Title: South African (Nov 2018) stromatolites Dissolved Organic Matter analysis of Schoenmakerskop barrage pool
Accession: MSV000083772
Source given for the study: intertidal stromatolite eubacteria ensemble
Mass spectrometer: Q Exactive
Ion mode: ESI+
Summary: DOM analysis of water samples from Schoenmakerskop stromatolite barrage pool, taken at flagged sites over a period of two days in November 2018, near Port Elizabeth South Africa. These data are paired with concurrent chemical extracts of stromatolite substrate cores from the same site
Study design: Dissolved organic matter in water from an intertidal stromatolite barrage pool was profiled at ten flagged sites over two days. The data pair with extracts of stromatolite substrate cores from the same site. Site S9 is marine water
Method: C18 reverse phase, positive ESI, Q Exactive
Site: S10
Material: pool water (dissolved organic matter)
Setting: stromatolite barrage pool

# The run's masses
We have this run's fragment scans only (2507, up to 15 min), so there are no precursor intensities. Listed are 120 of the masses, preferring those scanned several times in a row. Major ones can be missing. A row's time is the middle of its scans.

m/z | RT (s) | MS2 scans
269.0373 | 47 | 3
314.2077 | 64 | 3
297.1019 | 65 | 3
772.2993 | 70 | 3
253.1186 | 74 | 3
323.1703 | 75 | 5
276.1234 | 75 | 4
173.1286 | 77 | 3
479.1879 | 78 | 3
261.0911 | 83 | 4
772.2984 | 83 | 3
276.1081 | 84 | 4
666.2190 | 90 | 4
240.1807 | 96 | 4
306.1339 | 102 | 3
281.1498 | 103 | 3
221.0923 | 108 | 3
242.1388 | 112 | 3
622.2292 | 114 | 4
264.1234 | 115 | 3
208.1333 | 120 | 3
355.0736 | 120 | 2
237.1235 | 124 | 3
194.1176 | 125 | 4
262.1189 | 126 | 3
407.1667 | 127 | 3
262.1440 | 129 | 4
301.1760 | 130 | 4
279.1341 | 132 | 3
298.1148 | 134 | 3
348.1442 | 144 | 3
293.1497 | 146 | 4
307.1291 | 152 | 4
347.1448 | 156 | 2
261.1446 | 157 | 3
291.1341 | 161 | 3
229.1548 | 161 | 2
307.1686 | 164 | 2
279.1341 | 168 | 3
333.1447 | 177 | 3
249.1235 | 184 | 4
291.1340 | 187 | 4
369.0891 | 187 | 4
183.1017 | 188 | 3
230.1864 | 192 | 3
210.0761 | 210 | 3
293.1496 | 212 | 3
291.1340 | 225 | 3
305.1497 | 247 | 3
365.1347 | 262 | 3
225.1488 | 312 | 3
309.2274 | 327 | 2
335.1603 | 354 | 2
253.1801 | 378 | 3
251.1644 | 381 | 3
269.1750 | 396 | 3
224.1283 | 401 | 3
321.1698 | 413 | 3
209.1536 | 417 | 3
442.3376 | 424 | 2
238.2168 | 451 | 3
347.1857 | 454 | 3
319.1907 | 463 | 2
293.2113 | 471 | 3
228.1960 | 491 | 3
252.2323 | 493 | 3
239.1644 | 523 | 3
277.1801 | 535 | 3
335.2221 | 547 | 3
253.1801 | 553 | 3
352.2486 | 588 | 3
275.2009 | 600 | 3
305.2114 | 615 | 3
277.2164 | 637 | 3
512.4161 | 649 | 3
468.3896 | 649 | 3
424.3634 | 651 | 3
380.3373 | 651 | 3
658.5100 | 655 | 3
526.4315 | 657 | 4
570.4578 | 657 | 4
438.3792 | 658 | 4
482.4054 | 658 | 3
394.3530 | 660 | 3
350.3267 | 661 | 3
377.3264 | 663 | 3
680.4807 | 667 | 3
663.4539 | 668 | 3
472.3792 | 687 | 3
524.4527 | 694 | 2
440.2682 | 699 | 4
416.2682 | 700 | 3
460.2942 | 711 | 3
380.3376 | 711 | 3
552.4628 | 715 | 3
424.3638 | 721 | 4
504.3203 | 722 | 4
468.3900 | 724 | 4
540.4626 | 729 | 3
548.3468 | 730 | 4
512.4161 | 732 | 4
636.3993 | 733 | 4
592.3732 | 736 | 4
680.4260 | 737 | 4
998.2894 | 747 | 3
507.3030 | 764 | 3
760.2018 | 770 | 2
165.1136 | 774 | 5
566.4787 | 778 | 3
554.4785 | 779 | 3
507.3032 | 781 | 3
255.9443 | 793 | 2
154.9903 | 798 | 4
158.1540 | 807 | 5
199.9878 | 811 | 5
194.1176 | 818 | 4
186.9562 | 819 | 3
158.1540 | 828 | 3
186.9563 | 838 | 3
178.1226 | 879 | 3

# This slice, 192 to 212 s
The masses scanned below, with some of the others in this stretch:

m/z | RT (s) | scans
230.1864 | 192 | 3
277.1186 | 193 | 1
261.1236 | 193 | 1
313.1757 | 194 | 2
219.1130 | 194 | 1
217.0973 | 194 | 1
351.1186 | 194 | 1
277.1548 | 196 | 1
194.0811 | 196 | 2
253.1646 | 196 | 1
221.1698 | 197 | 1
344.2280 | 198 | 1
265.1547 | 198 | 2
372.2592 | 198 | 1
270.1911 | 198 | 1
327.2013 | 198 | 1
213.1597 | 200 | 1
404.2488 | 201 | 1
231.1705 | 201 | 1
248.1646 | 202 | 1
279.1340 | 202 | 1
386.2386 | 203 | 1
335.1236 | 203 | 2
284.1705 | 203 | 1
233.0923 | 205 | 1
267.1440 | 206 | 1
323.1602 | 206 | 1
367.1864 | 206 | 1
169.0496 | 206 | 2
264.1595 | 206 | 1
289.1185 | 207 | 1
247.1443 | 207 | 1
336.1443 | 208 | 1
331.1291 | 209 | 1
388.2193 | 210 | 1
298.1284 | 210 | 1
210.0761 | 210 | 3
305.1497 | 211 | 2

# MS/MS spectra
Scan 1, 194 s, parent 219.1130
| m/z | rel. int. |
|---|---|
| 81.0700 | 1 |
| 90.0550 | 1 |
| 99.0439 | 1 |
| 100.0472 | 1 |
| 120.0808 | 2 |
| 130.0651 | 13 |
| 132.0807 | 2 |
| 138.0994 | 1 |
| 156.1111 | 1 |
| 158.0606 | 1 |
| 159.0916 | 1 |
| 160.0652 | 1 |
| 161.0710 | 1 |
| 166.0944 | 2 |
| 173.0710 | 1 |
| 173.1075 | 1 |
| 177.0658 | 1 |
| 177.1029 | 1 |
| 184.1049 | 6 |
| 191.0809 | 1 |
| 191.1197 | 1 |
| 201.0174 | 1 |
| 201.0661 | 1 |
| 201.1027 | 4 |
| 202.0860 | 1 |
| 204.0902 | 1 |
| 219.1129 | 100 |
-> Likely formula C12H14N2O2 ([M+H]+, ion C12H15N2O2+). Estimated probability 0.77.
Peak formulas, by exact mass: 219.1129 = C12H15N2O2+ precursor; 202.0860 = C12H12NO2+; 201.1027 = C12H13N2O+; 177.1029 = C10H13N2O+; 177.0658 = C9H9N2O2+; 173.1075 = C11H13N2+; 173.0710 = C10H9N2O+; 161.0710 = C9H9N2O+; 159.0916 = C10H11N2+; 132.0807 = C9H10N+; 130.0651 = C9H8N+; 120.0808 = C8H10N+; 99.0439 = C5H7O2+; 90.0550 = C3H8NO2+; 81.0700 = C6H9+

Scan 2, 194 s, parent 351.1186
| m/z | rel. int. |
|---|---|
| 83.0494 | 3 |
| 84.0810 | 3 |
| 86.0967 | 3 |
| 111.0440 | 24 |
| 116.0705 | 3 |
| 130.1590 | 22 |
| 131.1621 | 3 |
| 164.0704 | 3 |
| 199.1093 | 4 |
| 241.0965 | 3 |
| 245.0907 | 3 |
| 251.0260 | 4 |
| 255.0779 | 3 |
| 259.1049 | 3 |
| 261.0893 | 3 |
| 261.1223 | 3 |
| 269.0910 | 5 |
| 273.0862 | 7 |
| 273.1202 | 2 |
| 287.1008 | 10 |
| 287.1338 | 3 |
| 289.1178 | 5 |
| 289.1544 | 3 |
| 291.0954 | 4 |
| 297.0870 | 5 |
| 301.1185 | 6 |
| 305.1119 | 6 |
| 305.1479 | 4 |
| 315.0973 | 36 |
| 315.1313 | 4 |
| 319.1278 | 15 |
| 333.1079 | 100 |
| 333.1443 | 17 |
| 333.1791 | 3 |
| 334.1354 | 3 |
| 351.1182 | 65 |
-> The ion is C16H19N2O7+. Estimated probability 0.90.
Peak formulas, by exact mass: 351.1182 = C16H19N2O7+ precursor; 333.1079 = C16H17N2O6+; 315.0973 = C16H15N2O5+; 297.0870 = C16H13N2O4+; 289.1178 = C15H17N2O4+; 273.0862 = C14H13N2O4+; 111.0440 = C6H7O2+

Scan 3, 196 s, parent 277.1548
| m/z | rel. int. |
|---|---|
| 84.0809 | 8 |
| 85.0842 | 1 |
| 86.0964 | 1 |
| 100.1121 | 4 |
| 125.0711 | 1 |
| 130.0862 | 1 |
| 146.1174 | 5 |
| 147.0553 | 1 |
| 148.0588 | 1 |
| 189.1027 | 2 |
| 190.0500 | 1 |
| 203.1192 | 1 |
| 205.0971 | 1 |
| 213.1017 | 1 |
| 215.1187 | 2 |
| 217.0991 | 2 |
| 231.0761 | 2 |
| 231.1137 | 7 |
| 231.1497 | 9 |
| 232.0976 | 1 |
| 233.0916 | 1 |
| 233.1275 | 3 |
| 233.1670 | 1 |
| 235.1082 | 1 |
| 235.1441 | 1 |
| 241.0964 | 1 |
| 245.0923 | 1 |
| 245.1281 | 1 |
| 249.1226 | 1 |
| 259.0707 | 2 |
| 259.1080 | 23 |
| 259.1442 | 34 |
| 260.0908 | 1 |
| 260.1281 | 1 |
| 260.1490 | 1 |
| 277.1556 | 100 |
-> The ion is C15H21N2O3+. A better scan would help confirm this. Estimated probability 0.95.
Peak formulas, by exact mass: 277.1556 = C15H21N2O3+ precursor; 259.1442 = C15H19N2O2+; 233.1275 = C13H17N2O2+; 231.1497 = C14H19N2O+; 231.1137 = C13H15N2O2+; 215.1187 = C13H15N2O+; 189.1027 = C11H13N2O+; 146.1174 = C7H16NO2+; 100.1121 = C6H14N+; 84.0809 = C5H10N+

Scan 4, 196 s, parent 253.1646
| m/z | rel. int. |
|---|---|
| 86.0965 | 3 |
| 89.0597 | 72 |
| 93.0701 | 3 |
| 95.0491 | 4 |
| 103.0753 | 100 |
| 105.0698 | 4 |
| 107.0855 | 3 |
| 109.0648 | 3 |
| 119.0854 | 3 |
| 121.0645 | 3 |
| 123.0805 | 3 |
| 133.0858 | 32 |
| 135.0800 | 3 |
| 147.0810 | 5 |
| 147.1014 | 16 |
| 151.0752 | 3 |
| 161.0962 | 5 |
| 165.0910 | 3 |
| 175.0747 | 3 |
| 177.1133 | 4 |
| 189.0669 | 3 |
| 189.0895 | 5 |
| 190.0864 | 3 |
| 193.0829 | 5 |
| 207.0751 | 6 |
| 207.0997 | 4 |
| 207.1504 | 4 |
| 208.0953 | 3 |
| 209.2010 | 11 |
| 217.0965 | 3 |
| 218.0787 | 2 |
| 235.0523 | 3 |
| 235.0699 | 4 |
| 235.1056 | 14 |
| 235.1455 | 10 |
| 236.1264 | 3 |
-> Tentatively 2,5,8,11,14-Pentaoxahexadecan-16-ol, COCCOCCOCCOCCOCCO or a related isomer (C11H24O6, [M+H]+). Estimated probability 0.55. Likely class: Organooxygen compounds.
Candidates for C11H24O6 [M+H]+, with the chance of each: 2,5,8,11,14-Pentaoxahexadecan-16-ol, COCCOCCOCCOCCOCCO: 0.21; none of these: 0.79
Peak formulas, by exact mass: 147.1014 = C7H15O3+; 133.0858 = C6H13O3+; 103.0753 = C5H11O2+; 95.0491 = C6H7O+; 89.0597 = C4H9O2+

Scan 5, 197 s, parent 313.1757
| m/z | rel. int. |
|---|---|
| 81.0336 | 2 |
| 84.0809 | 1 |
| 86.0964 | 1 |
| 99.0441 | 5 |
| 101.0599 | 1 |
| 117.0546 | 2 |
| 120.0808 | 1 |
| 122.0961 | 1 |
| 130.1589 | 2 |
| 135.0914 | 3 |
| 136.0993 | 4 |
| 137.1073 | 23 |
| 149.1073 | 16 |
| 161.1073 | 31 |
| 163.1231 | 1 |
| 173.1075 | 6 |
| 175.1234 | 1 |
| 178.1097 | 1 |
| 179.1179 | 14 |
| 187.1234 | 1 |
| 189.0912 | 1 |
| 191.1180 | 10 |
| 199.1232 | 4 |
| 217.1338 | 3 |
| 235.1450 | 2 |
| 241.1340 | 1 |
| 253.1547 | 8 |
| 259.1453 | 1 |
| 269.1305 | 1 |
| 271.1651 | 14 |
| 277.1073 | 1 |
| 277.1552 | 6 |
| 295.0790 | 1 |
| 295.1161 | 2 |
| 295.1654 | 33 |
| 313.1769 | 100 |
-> Likely formula C15H24N2O5 ([M+H]+, ion C15H25N2O5+). Estimated probability 0.99. Likely class: Benzene and substituted derivatives.
Candidates for C15H24N2O5 [M+H]+, with the chance of each: CC(=O)Nc1cc(C)c(C)cc1NCC(O)C(O)C(O)CO (in silico): 0.21; none of these: 0.79
Peak formulas, by exact mass: 313.1769 = C15H25N2O5+ precursor; 295.1654 = C15H23N2O4+; 277.1552 = C15H21N2O3+; 271.1651 = C13H23N2O4+; 253.1547 = C13H21N2O3+; 241.1340 = C15H17N2O+; 235.1450 = C13H19N2O2+; 217.1338 = C13H17N2O+; 199.1232 = C13H15N2+; 191.1180 = C11H15N2O+; 187.1234 = C12H15N2+; 179.1179 = C10H15N2O+; 161.1073 = C10H13N2+; 149.1073 = C9H13N2+; 137.1073 = C8H13N2+; 136.0993 = C8H12N2+•; 135.0914 = C8H11N2+; 130.1589 = C8H20N+; 117.0546 = C5H9O3+; 99.0441 = C5H7O2+; 81.0336 = C5H5O+

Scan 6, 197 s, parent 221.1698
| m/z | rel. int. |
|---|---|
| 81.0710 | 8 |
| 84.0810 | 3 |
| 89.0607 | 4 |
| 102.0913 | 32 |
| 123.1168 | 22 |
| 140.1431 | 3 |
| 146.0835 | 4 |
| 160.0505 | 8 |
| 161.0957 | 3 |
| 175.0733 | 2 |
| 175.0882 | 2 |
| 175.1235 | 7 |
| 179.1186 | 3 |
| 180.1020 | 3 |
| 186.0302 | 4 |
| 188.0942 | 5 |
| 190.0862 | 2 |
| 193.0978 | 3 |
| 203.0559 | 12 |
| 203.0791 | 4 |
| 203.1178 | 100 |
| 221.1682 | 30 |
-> Small ions: 102.0913 C5H12NO+.

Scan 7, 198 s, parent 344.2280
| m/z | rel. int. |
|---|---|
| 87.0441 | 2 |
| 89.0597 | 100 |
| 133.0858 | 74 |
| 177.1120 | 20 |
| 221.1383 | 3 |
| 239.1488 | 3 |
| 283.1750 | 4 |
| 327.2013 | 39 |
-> Likely heptaethylene glycol, OCCOCCOCCOCCOCCOCCOCCO (C14H30O8, [M+NH4]+). Estimated probability 0.80. Likely class: Organooxygen compounds.
Candidates for C14H30O8 [M+NH4]+, with the chance of each: heptaethylene glycol, OCCOCCOCCOCCOCCOCCOCCO: 0.80; none of these: 0.20
Peak formulas, by exact mass: 327.2013 = C14H31O8+; 177.1120 = C8H17O4+ from *CCOCCOCCOCCO; 133.0858 = C6H13O3+ from *CCOCCOCCO; 89.0597 = C4H9O2+ from *CCOCCO

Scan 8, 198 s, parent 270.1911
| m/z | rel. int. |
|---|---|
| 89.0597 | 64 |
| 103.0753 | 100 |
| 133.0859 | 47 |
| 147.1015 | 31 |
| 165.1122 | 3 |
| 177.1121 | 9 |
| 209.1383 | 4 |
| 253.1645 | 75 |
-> Appears at about the same time as scan 4, and the two masses fit one molecule, C11H24O6, as [M+H]+ there and [M+NH4]+ here. Best structure, with high confidence: 2,5,8,11,14-Pentaoxahexadecan-16-ol, COCCOCCOCCOCCOCCO (C11H24O6, [M+NH4]+). Estimated probability 0.95. Likely class: Organooxygen compounds.
Candidates for C11H24O6 [M+NH4]+, with the chance of each: 2,5,8,11,14-Pentaoxahexadecan-16-ol, COCCOCCOCCOCCOCCO: 0.95; none of these: 0.05
Peak formulas, by exact mass: 253.1645 = C11H25O6+; 177.1121 = C8H17O4+; 147.1015 = C7H15O3+ from *CCOCCOCCOC; 133.0859 = C6H13O3+; 103.0753 = C5H11O2+ from *CCOCCOC; 89.0597 = C4H9O2+

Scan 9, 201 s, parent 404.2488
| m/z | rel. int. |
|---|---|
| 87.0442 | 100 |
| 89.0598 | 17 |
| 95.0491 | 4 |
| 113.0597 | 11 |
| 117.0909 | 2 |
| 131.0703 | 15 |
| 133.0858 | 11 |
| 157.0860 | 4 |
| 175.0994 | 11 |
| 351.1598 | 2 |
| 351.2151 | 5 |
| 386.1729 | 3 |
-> Best ion formula, uncertain: C16H38NO10+. This ion alone may not settle the call. Estimated probability 0.76.
Peak formulas, by exact mass: 175.0994 = C11H13NO+•; 133.0858 = C6H13O3+; 131.0703 = C6H11O3+; 113.0597 = C6H9O2+; 89.0598 = C4H9O2+; 87.0442 = C4H7O2+

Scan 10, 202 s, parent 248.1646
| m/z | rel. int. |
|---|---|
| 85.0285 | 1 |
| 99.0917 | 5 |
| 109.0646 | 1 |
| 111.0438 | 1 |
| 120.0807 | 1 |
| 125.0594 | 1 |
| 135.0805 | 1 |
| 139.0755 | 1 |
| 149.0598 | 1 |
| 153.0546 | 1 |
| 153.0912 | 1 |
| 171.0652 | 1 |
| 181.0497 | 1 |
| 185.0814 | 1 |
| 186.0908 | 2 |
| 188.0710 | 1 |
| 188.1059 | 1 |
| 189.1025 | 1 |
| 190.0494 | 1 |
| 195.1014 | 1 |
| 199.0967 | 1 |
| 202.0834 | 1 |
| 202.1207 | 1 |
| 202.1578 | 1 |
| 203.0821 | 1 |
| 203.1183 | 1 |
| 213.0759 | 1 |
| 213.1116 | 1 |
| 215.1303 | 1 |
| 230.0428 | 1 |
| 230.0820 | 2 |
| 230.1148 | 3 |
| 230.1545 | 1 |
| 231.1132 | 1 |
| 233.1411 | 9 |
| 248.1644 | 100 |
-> The ion is C15H22NO2+.

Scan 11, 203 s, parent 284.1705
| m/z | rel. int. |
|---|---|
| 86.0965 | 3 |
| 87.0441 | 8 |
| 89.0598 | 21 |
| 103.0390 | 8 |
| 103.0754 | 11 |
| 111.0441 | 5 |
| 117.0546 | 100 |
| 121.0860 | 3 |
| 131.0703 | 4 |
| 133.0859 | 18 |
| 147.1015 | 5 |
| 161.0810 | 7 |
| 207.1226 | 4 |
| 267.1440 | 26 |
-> [M+NH4]+ of C11H22O7; best candidate, uncertain: COC(=O)COCCOCCOCCOCCO. Estimated probability 0.68. Likely class: Carboxylic acids and derivatives.
Candidates for C11H22O7 [M+NH4]+, with the chance of each: COC(=O)COCCOCCOCCOCCO: 0.68; none of these: 0.32
Peak formulas, by exact mass: 267.1440 = C11H23O7+; 147.1015 = C7H15O3+; 133.0859 = C6H13O3+; 131.0703 = C6H11O3+; 117.0546 = C5H9O3+; 111.0441 = C6H7O2+; 103.0754 = C5H11O2+; 103.0390 = C4H7O3+; 89.0598 = C4H9O2+; 87.0441 = C4H7O2+

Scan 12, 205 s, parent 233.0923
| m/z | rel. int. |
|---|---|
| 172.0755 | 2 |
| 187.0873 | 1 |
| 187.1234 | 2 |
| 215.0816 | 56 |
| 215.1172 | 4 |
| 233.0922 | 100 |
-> Likely formula C12H12N2O3 ([M+H]+, ion C12H13N2O3+). Estimated probability 0.84.
Candidates for C12H12N2O3 [M+H]+, with the chance of each: nalidixic acid, CCn1cc(C(=O)O)c(=O)c2ccc(C)nc21: 0.25; COc1ccc2nc3n(c(=O)c2c1)CCC3O: 0.07; none of these: 0.68
Peak formulas, by exact mass: 233.0922 = C12H13N2O3+ precursor; 215.0816 = C12H11N2O2+; 172.0755 = C11H10NO+

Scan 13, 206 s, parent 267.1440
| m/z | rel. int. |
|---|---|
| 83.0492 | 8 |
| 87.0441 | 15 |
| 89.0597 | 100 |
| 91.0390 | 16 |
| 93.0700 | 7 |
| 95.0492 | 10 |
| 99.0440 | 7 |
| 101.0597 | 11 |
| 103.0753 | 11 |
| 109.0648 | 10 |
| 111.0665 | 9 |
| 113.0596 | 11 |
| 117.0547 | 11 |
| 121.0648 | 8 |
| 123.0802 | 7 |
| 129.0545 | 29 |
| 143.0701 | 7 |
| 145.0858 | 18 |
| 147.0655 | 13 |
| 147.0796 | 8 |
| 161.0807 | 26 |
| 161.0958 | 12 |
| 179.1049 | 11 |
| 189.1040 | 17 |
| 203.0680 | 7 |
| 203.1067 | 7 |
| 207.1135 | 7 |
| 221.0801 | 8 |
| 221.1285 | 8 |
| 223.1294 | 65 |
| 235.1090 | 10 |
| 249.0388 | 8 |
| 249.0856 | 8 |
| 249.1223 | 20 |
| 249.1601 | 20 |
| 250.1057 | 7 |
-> Elutes with scan 11, and the two masses fit one molecule, C11H22O7, as [M+NH4]+ there and [M+H]+ here. So this ion is probably C11H23O7+.
Peak formulas, by exact mass: 161.0807 = C7H13O4+; 147.0796 = C10H11O+; 147.0655 = C6H11O4+; 145.0858 = C7H13O3+; 143.0701 = C7H11O3+; 129.0545 = C6H9O3+; 123.0802 = C8H11O+; 121.0648 = C8H9O+; 117.0547 = C5H9O3+; 113.0596 = C6H9O2+; 109.0648 = C7H9O+; 103.0753 = C5H11O2+; 101.0597 = C5H9O2+; 99.0440 = C5H7O2+; 95.0492 = C6H7O+; 93.0700 = C7H9+; 91.0390 = C3H7O3+; 89.0597 = C4H9O2+; 87.0441 = C4H7O2+; 83.0492 = C5H7O+

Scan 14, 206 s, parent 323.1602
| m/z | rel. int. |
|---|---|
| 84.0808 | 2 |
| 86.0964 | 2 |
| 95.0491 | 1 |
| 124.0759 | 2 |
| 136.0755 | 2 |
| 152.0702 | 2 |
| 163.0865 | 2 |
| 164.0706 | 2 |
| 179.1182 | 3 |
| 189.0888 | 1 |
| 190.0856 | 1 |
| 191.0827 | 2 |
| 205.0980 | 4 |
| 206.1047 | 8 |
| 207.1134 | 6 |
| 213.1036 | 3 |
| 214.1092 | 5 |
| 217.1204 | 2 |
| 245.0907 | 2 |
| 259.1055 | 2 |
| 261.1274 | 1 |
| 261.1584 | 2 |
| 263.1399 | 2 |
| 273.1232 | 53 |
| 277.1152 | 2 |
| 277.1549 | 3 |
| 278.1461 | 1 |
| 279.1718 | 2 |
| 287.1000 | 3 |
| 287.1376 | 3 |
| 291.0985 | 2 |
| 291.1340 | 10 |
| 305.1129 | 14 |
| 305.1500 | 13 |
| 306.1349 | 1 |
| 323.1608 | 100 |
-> Likely formula C16H22N2O5 ([M+H]+, ion C16H23N2O5+). Estimated probability 0.78.
Candidates for C16H22N2O5 [M+H]+, with the chance of each: Terezine C, COC1=NC(OC)(C(C)C)C(=O)NC1(O)C(O)c1ccccc1: 0.18; none of these: 0.82
Peak formulas, by exact mass: 323.1608 = C16H23N2O5+ precursor; 305.1500 = C16H21N2O4+; 291.1340 = C15H19N2O4+; 277.1549 = C15H21N2O3+; 273.1232 = C15H17N2O3+; 207.1134 = C11H15N2O2+; 206.1047 = C11H14N2O2+•; 205.0980 = C11H13N2O2+; 179.1182 = C10H15N2O+; 164.0706 = C9H10NO2+; 86.0964 = C5H12N+

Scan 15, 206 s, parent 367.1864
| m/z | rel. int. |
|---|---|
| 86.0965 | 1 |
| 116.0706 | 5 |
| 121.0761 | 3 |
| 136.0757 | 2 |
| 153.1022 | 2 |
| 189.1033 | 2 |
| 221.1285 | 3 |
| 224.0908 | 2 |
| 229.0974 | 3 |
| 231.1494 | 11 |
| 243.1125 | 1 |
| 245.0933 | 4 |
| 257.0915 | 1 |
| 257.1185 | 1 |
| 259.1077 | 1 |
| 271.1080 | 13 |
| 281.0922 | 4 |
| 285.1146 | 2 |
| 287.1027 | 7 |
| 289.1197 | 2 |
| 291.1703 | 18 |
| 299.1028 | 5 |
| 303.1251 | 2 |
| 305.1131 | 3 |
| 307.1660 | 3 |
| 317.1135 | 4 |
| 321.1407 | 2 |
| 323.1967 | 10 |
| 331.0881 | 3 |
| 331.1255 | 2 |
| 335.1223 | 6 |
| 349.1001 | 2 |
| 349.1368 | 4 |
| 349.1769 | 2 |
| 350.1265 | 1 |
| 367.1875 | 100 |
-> Ranked ion formulas (unconfirmed): C18H27N2O6+ 0.79. Top candidate: [M+H]+ of C18H26N2O6. Assuming C18H27N2O6+: assigned product ions: 349.1769 C18H25N2O5+, 323.1967 C17H27N2O4+, 307.1660 C16H23N2O4+, 305.1131 C15H17N2O5+, 291.1703 C16H23N2O3+, 287.1027 C15H15N2O4+, 271.1080 C15H15N2O3+, 231.1494 C14H19N2O+, 224.0908 C11H14NO4+, 221.1285 C12H17N2O2+, 153.1022 C8H13N2O+, 136.0757 C8H10NO+, 121.0761 C7H9N2+, 116.0706 C5H10NO2+, 86.0965 C5H12N+. Precursor loses CO2 to 323.1967, C2H4O2 to 307.1660, C6H10O4 to 221.1285.

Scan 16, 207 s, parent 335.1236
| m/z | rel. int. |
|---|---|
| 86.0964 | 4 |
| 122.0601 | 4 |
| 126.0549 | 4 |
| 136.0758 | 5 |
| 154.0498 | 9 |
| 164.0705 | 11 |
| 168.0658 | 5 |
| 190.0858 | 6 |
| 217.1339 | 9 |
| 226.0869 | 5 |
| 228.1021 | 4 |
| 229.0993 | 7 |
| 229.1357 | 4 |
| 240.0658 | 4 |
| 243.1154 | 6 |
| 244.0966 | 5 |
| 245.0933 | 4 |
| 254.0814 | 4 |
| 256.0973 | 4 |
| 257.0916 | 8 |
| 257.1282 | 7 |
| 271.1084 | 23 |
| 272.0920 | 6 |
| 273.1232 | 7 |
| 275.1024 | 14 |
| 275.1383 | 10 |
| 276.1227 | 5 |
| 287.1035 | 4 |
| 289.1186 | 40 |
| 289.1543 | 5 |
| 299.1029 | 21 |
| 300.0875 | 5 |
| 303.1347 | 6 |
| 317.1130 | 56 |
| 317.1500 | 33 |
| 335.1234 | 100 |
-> The ion is C16H19N2O6+. Estimated probability 0.95.
Peak formulas, by exact mass: 335.1234 = C16H19N2O6+ precursor; 317.1130 = C16H17N2O5+; 300.0875 = C16H14NO5+; 299.1029 = C16H15N2O4+; 289.1186 = C15H17N2O4+; 287.1035 = C15H15N2O4+; 276.1227 = C15H18NO4+; 275.1024 = C14H15N2O4+; 273.1232 = C15H17N2O3+; 272.0920 = C15H14NO4+; 271.1084 = C15H15N2O3+; 257.1282 = C15H17N2O2+; 257.0916 = C14H13N2O3+; 256.0973 = C15H14NO3+; 254.0814 = C15H12NO3+; 244.0966 = C14H14NO3+; 240.0658 = C14H10NO3+; 228.1021 = C14H14NO2+; 226.0869 = C14H12NO2+; 217.1339 = C13H17N2O+; 190.0858 = C11H12NO2+; 168.0658 = C8H10NO3+; 164.0705 = C9H10NO2+; 154.0498 = C7H8NO3+; 136.0758 = C8H10NO+; 126.0549 = C6H8NO2+; 122.0601 = C7H8NO+; 86.0964 = C5H12N+

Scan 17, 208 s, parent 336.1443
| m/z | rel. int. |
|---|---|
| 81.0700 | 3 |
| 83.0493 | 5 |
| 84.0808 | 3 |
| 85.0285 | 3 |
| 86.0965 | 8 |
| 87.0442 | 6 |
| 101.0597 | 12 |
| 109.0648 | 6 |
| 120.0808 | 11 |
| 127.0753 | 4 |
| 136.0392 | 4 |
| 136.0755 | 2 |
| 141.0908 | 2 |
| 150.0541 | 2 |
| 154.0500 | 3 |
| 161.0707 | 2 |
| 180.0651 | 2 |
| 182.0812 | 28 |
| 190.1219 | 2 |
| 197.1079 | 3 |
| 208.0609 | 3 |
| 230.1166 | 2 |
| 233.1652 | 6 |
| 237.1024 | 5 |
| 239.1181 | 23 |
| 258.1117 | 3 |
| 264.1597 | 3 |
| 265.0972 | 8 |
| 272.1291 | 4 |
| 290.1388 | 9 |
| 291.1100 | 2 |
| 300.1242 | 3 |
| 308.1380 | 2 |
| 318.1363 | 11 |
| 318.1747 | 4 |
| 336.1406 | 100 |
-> Precursor loses 2 H2O to 300.1242, CH2O2 to 290.1388, CH2O2 + H2O to 272.1291. Small ions: 154.0500 C7H8NO3+, 141.0908 C8H13O2+, 136.0755 C8H10NO+, 127.0753 C7H11O2+, 120.0808 C8H10N+, 109.0648 C7H9O+, 101.0597 C5H9O2+, 87.0442 C4H7O2+, 86.0965 C5H12N+, 85.0285 C4H5O2+, 84.0808 C5H10N+, 83.0493 C5H7O+, 81.0700 C6H9+.

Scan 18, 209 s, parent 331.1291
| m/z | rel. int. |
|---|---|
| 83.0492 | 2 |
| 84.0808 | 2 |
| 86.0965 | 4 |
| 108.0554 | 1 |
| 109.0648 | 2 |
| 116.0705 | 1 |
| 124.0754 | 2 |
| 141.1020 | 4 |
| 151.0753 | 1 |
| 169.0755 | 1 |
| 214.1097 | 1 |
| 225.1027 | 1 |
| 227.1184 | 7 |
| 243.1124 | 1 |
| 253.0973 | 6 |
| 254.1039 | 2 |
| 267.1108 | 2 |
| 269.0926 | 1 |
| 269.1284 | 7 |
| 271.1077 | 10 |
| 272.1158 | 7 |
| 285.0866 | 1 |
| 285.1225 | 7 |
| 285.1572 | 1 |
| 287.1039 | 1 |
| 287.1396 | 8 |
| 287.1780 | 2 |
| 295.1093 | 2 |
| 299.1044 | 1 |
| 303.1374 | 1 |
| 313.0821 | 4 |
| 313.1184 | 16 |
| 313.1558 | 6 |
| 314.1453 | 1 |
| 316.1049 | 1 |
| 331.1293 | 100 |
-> Best ion formula, uncertain: C17H19N2O5+. Possibly formed in the source. Estimated probability 0.54.
Peak formulas, by exact mass: 331.1293 = C17H19N2O5+ precursor; 313.1184 = C17H17N2O4+; 287.1396 = C16H19N2O3+; 285.1225 = C16H17N2O3+; 285.0866 = C15H13N2O4+; 272.1158 = C15H16N2O3+•; 271.1077 = C15H15N2O3+; 269.1284 = C16H17N2O2+; 269.0926 = C15H13N2O3+; 253.0973 = C15H13N2O2+; 243.1124 = C14H15N2O2+; 227.1184 = C14H15N2O+; 225.1027 = C14H13N2O+; 169.0755 = C11H9N2+; 151.0753 = C9H11O2+; 141.1020 = C7H13N2O+; 124.0754 = C7H10NO+; 116.0705 = C5H10NO2+; 109.0648 = C7H9O+; 86.0965 = C5H12N+; 84.0808 = C5H10N+; 83.0492 = C5H7O+

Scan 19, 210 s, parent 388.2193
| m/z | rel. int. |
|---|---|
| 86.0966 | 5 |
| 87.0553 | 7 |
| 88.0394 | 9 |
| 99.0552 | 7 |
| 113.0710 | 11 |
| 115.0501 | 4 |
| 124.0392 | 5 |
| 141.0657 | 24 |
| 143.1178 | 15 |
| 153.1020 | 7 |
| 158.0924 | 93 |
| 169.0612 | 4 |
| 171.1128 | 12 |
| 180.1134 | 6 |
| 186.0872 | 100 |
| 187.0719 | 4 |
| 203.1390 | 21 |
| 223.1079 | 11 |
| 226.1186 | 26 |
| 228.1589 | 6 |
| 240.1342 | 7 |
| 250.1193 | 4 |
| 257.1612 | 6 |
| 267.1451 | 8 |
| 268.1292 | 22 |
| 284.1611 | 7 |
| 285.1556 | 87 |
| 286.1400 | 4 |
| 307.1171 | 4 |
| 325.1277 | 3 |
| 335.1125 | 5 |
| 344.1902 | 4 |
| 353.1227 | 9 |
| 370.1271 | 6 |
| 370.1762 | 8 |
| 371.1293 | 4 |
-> Likely formula C16H29N5O6 ([M+H]+, ion C16H30N5O6+). Estimated probability 0.93. Likely class: Polypeptides.
Peak formulas, by exact mass: 286.1400 = C12H20N3O5+; 285.1556 = C12H21N4O4+; 284.1611 = C13H22N3O4+; 268.1292 = C12H18N3O4+; 267.1451 = C12H19N4O3+; 257.1612 = C11H21N4O3+; 240.1342 = C11H18N3O3+; 228.1589 = C12H22NO3+; 226.1186 = C10H16N3O3+; 223.1079 = C11H15N2O3+; 203.1390 = C9H19N2O3+; 187.0719 = C7H11N2O4+; 186.0872 = C7H12N3O3+; 180.1134 = C9H14N3O+; 171.1128 = C8H15N2O2+; 169.0612 = C7H9N2O3+; 158.0924 = C6H12N3O2+; 153.1020 = C8H13N2O+; 143.1178 = C7H15N2O+; 141.0657 = C6H9N2O2+; 124.0392 = C6H6NO2+; 115.0501 = C4H7N2O2+; 113.0710 = C5H9N2O+; 99.0552 = C4H7N2O+; 88.0394 = C3H6NO2+; 87.0553 = C3H7N2O+; 86.0966 = C5H12N+

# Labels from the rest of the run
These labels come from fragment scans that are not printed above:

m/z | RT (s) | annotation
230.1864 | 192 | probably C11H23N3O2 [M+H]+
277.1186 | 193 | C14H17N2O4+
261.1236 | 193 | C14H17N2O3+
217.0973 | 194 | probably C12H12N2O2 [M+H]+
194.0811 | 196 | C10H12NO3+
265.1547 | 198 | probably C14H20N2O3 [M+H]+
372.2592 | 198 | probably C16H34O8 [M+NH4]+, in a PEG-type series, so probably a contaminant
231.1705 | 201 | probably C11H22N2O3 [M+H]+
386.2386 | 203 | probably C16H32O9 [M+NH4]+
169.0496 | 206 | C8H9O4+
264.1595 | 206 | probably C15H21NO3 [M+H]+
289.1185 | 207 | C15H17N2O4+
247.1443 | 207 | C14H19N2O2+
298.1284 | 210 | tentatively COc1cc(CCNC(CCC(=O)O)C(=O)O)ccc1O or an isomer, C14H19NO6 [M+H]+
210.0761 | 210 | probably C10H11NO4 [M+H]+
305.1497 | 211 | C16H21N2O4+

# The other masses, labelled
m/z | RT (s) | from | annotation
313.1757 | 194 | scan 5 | probably C15H24N2O5 [M+H]+
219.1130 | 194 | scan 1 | probably C12H14N2O2 [M+H]+
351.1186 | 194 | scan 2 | C16H19N2O7+
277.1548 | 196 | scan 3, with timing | probably [M+H-2H2O]+ of the molecule that gives 313.1757 (C15H24N2O5)
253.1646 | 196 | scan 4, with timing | probably [M+H]+ of the molecule that gives 270.1911 (2,5,8,11,14-Pentaoxahexadecan-16-ol), usually a lab contaminant
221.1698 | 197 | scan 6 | not assigned
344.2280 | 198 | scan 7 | likely heptaethylene glycol, C14H30O8 [M+NH4]+, usually a lab contaminant
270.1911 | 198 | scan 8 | 2,5,8,11,14-Pentaoxahexadecan-16-ol, C11H24O6 [M+NH4]+, usually a lab contaminant
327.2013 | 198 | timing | probably [M+H]+ of the molecule that gives 344.2280 (likely heptaethylene glycol), usually a lab contaminant
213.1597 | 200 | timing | probably [M+H-H2O]+ of the molecule that gives 231.1705 (C11H22N2O3)
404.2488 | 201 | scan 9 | tentatively C16H38NO10+
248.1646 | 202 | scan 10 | probably C15H22NO2+
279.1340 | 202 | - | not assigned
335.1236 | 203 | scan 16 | C16H19N2O6+
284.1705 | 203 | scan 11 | tentatively COC(=O)COCCOCCOCCOCCO, C11H22O7 [M+NH4]+, usually a lab contaminant
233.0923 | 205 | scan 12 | probably C12H12N2O3 [M+H]+
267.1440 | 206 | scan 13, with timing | probably [M+H]+ of the molecule that gives 284.1705 (tentatively COC(=O)COCCOCCOCCOCCO), usually a lab contaminant
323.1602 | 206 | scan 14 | probably C16H22N2O5 [M+H]+
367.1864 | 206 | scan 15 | not assigned
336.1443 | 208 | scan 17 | not assigned
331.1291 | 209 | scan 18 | tentatively C17H19N2O5+
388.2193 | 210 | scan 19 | probably C16H29N5O6 [M+H]+

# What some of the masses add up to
- At 194 s, 2 masses probably come from one molecule, C15H24N2O5: 313.1757 [M+H]+ and 277.1548 [M+H-2H2O]+.
- At 198 s, 2 masses probably come from one molecule, likely heptaethylene glycol (C14H30O8), usually a lab contaminant: 344.2280 [M+NH4]+ and 327.2013 [M+H]+.
- At 198 s, 2 masses probably come from one molecule, 2,5,8,11,14-Pentaoxahexadecan-16-ol (C11H24O6), usually a lab contaminant: 270.1911 [M+NH4]+ and 253.1646 [M+H]+.
- At 201 s, 2 masses probably come from one molecule, C11H22N2O3: 231.1705 [M+H]+ and 213.1597 [M+H-H2O]+.
- At 203 s, 2 masses probably come from one molecule, tentatively COC(=O)COCCOCCOCCOCCO (C11H22O7), usually a lab contaminant: 284.1705 [M+NH4]+ and 267.1440 [M+H]+.